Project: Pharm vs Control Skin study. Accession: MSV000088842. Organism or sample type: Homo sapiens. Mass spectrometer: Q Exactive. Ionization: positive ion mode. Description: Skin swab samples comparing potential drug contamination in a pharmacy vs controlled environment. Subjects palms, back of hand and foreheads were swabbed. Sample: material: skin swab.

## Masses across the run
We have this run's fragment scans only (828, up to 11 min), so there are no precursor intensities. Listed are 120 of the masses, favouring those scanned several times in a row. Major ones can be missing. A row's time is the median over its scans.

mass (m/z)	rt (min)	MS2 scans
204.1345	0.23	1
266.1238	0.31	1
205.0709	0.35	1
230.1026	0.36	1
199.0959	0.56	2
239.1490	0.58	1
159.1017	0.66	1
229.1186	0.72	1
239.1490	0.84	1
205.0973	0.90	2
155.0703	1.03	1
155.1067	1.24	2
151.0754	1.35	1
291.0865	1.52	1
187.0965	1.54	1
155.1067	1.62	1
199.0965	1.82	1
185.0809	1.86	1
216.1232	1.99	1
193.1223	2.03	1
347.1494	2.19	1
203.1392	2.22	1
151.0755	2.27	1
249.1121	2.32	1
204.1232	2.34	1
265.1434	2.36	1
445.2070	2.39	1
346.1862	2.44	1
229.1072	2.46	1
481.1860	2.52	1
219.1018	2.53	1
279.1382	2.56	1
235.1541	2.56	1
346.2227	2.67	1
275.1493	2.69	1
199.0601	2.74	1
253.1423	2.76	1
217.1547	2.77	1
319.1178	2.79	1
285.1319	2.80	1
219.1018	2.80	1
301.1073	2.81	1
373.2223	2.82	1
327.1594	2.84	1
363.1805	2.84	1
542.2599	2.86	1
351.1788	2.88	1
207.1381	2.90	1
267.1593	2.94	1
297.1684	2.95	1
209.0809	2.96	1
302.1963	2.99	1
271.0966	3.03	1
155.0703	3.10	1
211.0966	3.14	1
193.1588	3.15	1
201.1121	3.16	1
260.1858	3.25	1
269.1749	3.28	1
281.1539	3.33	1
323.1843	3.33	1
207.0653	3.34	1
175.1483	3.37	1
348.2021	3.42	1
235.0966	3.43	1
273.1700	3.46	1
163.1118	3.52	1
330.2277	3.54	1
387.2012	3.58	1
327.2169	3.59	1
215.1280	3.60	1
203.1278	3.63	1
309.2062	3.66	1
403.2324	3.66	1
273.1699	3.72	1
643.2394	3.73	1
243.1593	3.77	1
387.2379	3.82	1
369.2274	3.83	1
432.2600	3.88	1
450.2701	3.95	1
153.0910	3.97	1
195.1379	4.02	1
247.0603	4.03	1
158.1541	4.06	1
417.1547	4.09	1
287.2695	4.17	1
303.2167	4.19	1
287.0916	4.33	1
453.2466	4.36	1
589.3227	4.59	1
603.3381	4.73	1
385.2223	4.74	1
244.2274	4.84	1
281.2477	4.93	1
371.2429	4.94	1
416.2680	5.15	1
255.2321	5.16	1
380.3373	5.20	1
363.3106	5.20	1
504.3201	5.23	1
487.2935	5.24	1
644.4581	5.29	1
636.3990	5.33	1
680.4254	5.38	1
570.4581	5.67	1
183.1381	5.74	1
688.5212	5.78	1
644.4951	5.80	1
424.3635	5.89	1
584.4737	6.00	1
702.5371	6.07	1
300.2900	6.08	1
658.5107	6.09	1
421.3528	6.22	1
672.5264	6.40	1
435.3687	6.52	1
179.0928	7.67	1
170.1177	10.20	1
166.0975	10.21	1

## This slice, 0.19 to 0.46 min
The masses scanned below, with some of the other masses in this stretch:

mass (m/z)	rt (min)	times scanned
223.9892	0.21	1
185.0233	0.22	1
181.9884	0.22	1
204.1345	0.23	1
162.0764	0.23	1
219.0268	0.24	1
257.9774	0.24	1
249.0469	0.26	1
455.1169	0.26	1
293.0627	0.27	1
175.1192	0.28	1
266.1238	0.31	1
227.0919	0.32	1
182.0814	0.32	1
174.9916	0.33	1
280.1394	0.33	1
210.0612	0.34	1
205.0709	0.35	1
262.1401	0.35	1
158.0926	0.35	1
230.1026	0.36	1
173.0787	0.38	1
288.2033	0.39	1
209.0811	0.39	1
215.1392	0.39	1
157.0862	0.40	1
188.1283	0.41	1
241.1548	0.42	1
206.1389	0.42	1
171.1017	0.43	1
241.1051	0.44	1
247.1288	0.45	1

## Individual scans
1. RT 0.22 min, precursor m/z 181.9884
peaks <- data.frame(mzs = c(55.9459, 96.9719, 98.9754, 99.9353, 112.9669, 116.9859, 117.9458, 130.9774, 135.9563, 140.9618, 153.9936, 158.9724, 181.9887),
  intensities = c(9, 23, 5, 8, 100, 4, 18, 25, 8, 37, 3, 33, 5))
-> Reads as inorganic or metal-containing ion. Confidence 0.80.

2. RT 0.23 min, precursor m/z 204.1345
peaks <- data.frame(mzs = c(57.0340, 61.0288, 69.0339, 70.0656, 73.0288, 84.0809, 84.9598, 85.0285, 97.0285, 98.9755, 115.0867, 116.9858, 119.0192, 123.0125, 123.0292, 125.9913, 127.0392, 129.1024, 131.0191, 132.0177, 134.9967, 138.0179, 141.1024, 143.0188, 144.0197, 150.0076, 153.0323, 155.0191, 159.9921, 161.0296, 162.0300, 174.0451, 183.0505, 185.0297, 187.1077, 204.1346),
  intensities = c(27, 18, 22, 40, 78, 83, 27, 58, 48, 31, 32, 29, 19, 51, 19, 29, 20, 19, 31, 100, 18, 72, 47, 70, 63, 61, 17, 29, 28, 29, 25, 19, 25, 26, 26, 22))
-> Composition C8H18N3O3+; not identified further. This scan alone may not settle the call. Some main peaks are unassigned, so the spectrum may be mixed.

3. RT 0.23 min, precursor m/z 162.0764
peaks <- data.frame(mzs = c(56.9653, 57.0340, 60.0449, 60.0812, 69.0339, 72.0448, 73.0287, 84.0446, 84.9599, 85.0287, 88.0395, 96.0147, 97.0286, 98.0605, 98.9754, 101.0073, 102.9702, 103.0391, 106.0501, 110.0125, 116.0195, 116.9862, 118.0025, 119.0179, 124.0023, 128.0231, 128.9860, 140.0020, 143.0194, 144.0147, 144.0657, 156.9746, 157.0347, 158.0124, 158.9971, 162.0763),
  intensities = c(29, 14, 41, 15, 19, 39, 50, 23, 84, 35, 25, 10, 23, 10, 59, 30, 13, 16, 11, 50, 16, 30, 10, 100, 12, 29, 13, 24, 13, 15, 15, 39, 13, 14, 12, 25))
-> Composition C6H12NO4+; not identified further. This scan alone may not settle the call. Some main peaks are unassigned, so the spectrum may be mixed.

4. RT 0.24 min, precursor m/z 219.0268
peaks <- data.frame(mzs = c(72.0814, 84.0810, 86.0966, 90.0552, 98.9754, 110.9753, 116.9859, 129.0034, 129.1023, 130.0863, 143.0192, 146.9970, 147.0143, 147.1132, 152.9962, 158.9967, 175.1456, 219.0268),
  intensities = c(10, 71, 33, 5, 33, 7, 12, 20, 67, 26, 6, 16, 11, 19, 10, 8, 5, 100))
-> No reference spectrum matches. No confident formula. Low-mass fragments fit 90.0552 C3H8NO2+.

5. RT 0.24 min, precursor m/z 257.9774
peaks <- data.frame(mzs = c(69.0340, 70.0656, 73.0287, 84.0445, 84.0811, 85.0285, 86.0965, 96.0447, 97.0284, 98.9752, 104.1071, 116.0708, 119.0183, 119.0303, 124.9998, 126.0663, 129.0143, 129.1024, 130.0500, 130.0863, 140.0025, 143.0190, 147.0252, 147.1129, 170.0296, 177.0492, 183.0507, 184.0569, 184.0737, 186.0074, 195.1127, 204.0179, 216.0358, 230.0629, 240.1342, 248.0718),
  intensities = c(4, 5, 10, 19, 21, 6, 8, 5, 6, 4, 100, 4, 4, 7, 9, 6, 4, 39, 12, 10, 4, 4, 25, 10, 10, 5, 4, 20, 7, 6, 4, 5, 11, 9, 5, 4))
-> Reads as inorganic or metal-containing ion. This scan alone may not settle the call. Confidence 0.78.

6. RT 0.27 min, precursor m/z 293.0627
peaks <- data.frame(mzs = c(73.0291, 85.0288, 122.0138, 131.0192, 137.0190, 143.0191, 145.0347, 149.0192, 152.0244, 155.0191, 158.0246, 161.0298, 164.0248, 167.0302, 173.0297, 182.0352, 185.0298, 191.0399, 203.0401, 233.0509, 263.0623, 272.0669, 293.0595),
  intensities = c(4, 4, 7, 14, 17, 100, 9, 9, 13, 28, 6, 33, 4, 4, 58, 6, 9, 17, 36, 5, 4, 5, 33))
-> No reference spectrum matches. Candidate ion formulas, none certain: C7H18O10P+, score 0.11.

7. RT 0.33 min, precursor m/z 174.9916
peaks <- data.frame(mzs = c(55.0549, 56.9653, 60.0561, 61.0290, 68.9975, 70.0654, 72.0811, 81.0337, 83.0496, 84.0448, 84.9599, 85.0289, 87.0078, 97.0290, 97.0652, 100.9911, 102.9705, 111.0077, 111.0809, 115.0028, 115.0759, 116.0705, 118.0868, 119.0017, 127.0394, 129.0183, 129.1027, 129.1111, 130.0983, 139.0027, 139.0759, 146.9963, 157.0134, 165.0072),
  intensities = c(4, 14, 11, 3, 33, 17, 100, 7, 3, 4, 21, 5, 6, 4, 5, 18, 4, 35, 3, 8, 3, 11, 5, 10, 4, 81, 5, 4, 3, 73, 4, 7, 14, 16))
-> Probably not a sample metabolite as such: calcium adduct ion, CaC4H7O5+. This scan alone may not settle the call. Confidence 0.91.

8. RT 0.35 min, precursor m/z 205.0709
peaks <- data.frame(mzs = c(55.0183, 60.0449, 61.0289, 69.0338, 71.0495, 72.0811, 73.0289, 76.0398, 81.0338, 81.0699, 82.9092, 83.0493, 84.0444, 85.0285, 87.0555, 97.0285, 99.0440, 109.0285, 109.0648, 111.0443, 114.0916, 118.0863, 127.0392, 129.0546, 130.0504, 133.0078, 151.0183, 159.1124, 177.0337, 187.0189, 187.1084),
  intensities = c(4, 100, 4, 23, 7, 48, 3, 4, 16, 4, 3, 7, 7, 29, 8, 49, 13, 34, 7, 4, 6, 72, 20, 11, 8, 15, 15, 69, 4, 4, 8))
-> Composition C8H13O6+; not identified further. This scan alone may not settle the call. Some main peaks are unassigned, so the spectrum may be mixed.

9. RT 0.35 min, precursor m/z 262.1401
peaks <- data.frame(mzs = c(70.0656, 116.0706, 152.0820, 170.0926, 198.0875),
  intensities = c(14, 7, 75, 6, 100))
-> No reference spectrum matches. Candidate ion formulas, none certain: C10H20N3O5+, score 0.85. If right, neutral C10H19N3O5, [M+H]+. If C10H20N3O5+: fragment formulas: 198.0875 C8H12N3O3+, 170.0926 C7H12N3O2+, 152.0820 C7H10N3O+, 116.0706 C5H10NO2+, 70.0656 C4H8N+.

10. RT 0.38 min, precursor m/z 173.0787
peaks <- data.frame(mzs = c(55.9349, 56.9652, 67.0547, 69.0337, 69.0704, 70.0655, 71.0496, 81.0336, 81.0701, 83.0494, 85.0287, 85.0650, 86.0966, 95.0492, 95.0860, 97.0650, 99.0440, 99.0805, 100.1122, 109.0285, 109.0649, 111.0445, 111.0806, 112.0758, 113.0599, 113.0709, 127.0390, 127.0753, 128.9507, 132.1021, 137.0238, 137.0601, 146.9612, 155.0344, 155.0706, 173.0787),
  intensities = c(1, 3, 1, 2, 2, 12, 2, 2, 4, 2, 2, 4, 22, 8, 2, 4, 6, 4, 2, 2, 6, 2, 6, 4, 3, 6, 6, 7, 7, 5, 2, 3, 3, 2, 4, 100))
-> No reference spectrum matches. No confident formula. Low-mass fragments fit 127.0390 C6H7O3+, 113.0709 C5H9N2O+, 99.0440 C5H7O2+, 70.0655 C4H8N+.

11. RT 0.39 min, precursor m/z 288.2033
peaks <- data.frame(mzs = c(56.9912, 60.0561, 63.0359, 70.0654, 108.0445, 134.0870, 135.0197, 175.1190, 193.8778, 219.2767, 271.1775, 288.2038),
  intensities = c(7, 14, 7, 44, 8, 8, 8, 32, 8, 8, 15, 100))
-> Tentatively CCC(C)C(NC(=O)C(N)CCCN=C(N)N)C(=O)O or a related isomer (C12H25N5O3, [M+H]+). Confidence 0.57. Likely class: Carboxylic acids and derivatives.
Annotated peaks: 70.0654: C4H8N+ | 108.0445: C6H6NO+ | 175.1190: C6H15N4O2+ (loss of C6H11NO) | 271.1775: C12H23N4O3+ (loss of NH3) | 288.2038: C12H26N5O3+ (precursor)
Possible structures for C12H25N5O3 [M+H]+ (probability): CCC(C)C(NC(=O)C(N)CCCN=C(N)N)C(=O)O 0.14 | Arginylleucine, CC(C)CC(NC(=O)C(N)CCCNC(=N)N)C(=O)O 0.04 | something else 0.82

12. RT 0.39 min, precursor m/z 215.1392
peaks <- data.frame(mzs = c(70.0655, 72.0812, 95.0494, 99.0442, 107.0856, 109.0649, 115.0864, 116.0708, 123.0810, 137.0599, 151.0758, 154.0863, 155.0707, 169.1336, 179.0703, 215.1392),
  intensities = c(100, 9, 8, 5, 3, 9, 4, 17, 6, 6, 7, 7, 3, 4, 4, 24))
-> Likely formula C10H18N2O3 ([M+H]+, ion C10H19N2O3+). Confidence 0.96. Likely class: Carboxylic acids and derivatives.
Annotated peaks: 70.0655: C4H8N+ (loss of C6H11NO3) | 72.0812: C4H10N+ (loss of C6H9NO3) | 95.0494: C6H7O+ (loss of C4H12N2O2) | 99.0442: C5H7O2+ (loss of C5H12N2O) | 109.0649: C7H9O+ (loss of C3H10N2O2) | 116.0708: C5H10NO2+ (loss of C5H9NO) | 137.0599: C8H9O2+ | 151.0758: C9H11O2+ | 154.0863: C8H12NO2+ (loss of C2H7NO) | 215.1392: C10H19N2O3+ (precursor)
Possible structures for C10H18N2O3 [M+H]+ (probability): H-Pro-Val-OH, CC(C)C(NC(=O)C1CCCN1)C(=O)O 0.11 | something else 0.89

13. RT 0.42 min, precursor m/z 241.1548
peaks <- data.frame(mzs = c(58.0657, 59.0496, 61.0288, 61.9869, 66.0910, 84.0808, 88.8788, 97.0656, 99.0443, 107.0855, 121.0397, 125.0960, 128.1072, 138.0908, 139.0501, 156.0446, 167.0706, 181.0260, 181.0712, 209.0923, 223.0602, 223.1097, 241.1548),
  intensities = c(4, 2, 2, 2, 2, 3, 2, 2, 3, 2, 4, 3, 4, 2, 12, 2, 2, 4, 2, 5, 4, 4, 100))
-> Best ion formula, uncertain: C12H21N2O3+. Confidence 0.68.
Annotated peaks: 58.0657: C3H8N+ (loss of C9H13NO3) | 59.0496: C3H7O+ (loss of C9H14N2O2) | 61.0288: C2H5O2+ (loss of C10H16N2O) | 84.0808: C5H10N+ (loss of C7H11NO3) | 97.0656: C6H9O+ (loss of C6H12N2O2) | 99.0443: C5H7O2+ (loss of C7H14N2O) | 107.0855: C8H11+ (loss of C4H10N2O3) | 121.0397: C6H5N2O+ | 125.0960: C8H13O+ (loss of C4H8N2O2) | 128.1072: C7H14NO+ (loss of C5H7NO2) | 138.0908: C8H12NO+ (loss of C4H9NO2) | 139.0501: C6H7N2O2+ (loss of C6H14O) | 167.0706: C9H11O3+ (loss of C3H10N2) | 241.1548: C12H21N2O3+ (precursor)

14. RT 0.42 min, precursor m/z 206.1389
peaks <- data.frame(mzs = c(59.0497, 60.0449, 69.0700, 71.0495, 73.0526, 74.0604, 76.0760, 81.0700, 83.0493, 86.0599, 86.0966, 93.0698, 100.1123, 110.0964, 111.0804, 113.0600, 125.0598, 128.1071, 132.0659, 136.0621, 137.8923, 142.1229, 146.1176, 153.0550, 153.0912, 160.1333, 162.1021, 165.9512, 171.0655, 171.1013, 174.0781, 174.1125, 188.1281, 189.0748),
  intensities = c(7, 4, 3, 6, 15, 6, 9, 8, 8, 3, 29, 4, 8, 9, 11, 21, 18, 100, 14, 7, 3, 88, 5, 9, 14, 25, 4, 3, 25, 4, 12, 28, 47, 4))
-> Likely Dexpanthenol, CC(C)(CO)C(O)C(=O)NCCCO or a close isomer (C9H19NO4, [M+H]+). Confidence 0.75.
Annotated peaks: 59.0497: C3H7O+ (loss of C6H13NO3) | 60.0449: C2H6NO+ (loss of C7H14O3) | 71.0495: C4H7O+ (loss of C5H13NO3) | 74.0604: C3H8NO+ (loss of C6H12O3) | 76.0760: C3H10NO+ (loss of C6H10O3) | 81.0700: C6H9+ | 83.0493: C5H7O+ | 86.0966: C5H12N+ (loss of C4H8O4) | 93.0698: C7H9+ | 100.1123: C6H14N+ (loss of C3H6O4) | 110.0964: C7H12N+ | 111.0804: C7H11O+ | 113.0600: C6H9O2+ | 125.0598: C7H9O2+ | 128.1071: C7H14NO+ (loss of C2H6O3) | 132.0659: C5H10NO3+ (loss of C4H10O) | 142.1229: C8H16NO+ (loss of CH2O2 + H2O) | 146.1176: C7H16NO2+ (loss of C2H4O2) | 153.0912: C9H13O2+ (loss of 2 H2O + NH3) | 160.1333: C8H18NO2+ (loss of CH2O2) | 171.1013: C9H15O3+ (loss of H2O + NH3) | 174.1125: C8H16NO3+ (loss of CH4O) | 188.1281: C9H18NO3+ (loss of H2O)
Possible structures for C9H19NO4 [M+H]+ (probability): Dexpanthenol, CC(C)(CO)C(O)C(=O)NCCCO 0.47 | 2,4-dihydroxy-2-(3-hydroxypropylamino)-3,3-dimethylbutanal, CC(C)(CO)C(O)(C=O)NCCCO 0.04 | something else 0.49

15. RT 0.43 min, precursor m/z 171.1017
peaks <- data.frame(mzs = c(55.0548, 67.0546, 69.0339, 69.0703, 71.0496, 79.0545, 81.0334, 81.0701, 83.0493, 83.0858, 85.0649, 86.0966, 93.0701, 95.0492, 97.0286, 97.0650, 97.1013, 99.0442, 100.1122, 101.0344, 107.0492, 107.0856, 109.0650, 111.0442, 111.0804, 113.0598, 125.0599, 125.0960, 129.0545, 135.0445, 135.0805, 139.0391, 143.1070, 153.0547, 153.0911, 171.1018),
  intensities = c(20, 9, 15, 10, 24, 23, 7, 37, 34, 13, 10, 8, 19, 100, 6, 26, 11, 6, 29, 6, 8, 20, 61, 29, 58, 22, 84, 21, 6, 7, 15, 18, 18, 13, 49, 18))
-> Likely formula C9H14O3 ([M+H]+, ion C9H15O3+). Confidence 0.85.
Annotated peaks: 55.0548: C4H7+ (loss of C5H8O3) | 67.0546: C5H7+ (loss of C4H8O3) | 69.0339: C4H5O+ (loss of C5H10O2) | 69.0703: C5H9+ (loss of C4H6O3) | 71.0496: C4H7O+ (loss of C5H8O2) | 79.0545: C6H7+ (loss of C3H8O3) | 81.0334: C5H5O+ (loss of C4H10O2) | 81.0701: C6H9+ (loss of C3H6O3) | 83.0493: C5H7O+ (loss of C4H8O2) | 83.0858: C6H11+ (loss of C3H4O3) | 85.0649: C5H9O+ (loss of C4H6O2) | 93.0701: C7H9+ (loss of C2H6O3) | 95.0492: C6H7O+ (loss of C3H8O2) | 97.0286: C5H5O2+ (loss of C4H10O) | 97.0650: C6H9O+ (loss of C3H6O2) | 97.1013: C7H13+ (loss of C2H2O3) | 99.0442: C5H7O2+ (loss of C4H8O) | 107.0492: C7H7O+ | 107.0856: C8H11+ (loss of CH2O2 + H2O) | 109.0650: C7H9O+ (loss of C2H6O2) | 111.0442: C6H7O2+ (loss of C3H8O) | 111.0804: C7H11O+ (loss of C2H4O2) | 113.0598: C6H9O2+ (loss of C3H6O) | 125.0599: C7H9O2+ (loss of C2H6O) | 125.0960: C8H13O+ (loss of CH2O2) | 129.0545: C6H9O3+ (loss of C3H6) | 135.0805: C9H11O+ (loss of 2 H2O) | 143.1070: C8H15O2+ (loss of CO) | 153.0911: C9H13O2+ (loss of H2O) | 171.1018: C9H15O3+ (precursor)

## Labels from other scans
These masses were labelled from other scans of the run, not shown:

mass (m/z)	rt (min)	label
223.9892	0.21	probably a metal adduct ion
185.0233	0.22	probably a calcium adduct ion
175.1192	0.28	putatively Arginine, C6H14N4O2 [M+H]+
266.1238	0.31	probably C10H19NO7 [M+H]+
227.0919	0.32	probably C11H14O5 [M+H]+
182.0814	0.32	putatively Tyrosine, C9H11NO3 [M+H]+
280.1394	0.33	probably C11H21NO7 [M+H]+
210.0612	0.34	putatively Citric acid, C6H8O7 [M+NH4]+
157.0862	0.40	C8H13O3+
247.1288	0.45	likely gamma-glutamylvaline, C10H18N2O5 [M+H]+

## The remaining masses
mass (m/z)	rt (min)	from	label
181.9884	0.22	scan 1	probably an inorganic or metal-containing ion
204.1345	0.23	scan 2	probably C8H18N3O3+ (the spectrum may be mixed)
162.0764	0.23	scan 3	probably C6H12NO4+ (the spectrum may be mixed)
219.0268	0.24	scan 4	unlabelled
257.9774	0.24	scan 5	probably an inorganic or metal-containing ion
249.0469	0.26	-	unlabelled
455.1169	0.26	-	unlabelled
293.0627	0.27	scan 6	unlabelled
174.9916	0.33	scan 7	probably a calcium adduct ion
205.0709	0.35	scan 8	probably C8H13O6+ (the spectrum may be mixed)
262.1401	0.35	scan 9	unlabelled
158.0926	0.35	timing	probably [M+H-NH3]+ of the molecule that gives 175.1192 (putatively Arginine)
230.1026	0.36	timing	probably [M+H-2H2O]+ of the molecule that gives 266.1238 (C10H19NO7)
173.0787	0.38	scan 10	unlabelled
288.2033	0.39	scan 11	tentatively CCC(C)C(NC(=O)C(N)CCCN=C(N)N)C(=O)O or an isomer, C12H25N5O3 [M+H]+
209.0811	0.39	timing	probably [M+H-H2O]+ of the molecule that gives 227.0919 (C11H14O5)
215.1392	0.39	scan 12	probably C10H18N2O3 [M+H]+
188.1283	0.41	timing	probably [M+H-H2O]+ of the molecule that gives 206.1389 (likely Dexpanthenol or an isomer)
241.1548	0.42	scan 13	tentatively C12H21N2O3+
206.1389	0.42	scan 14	likely Dexpanthenol or an isomer, C9H19NO4 [M+H]+
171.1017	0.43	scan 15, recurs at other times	probably C9H14O3 [M+H]+ (perhaps background, or a peak's tail)
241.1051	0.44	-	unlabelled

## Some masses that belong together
- At 0.28 min, 2 masses probably come from one molecule, putatively Arginine (C6H14N4O2): 175.1192 [M+H]+ and 158.0926 [M+H-NH3]+.
- At 0.31 min, 2 masses probably come from one molecule, C10H19NO7: 266.1238 [M+H]+ and 230.1026 [M+H-2H2O]+.
- At 0.32 min, 2 masses probably come from one molecule, C11H14O5: 227.0919 [M+H]+ and 209.0811 [M+H-H2O]+.
- At 0.42 min, 2 masses probably come from one molecule, likely Dexpanthenol or an isomer (C9H19NO4): 206.1389 [M+H]+ and 188.1283 [M+H-H2O]+.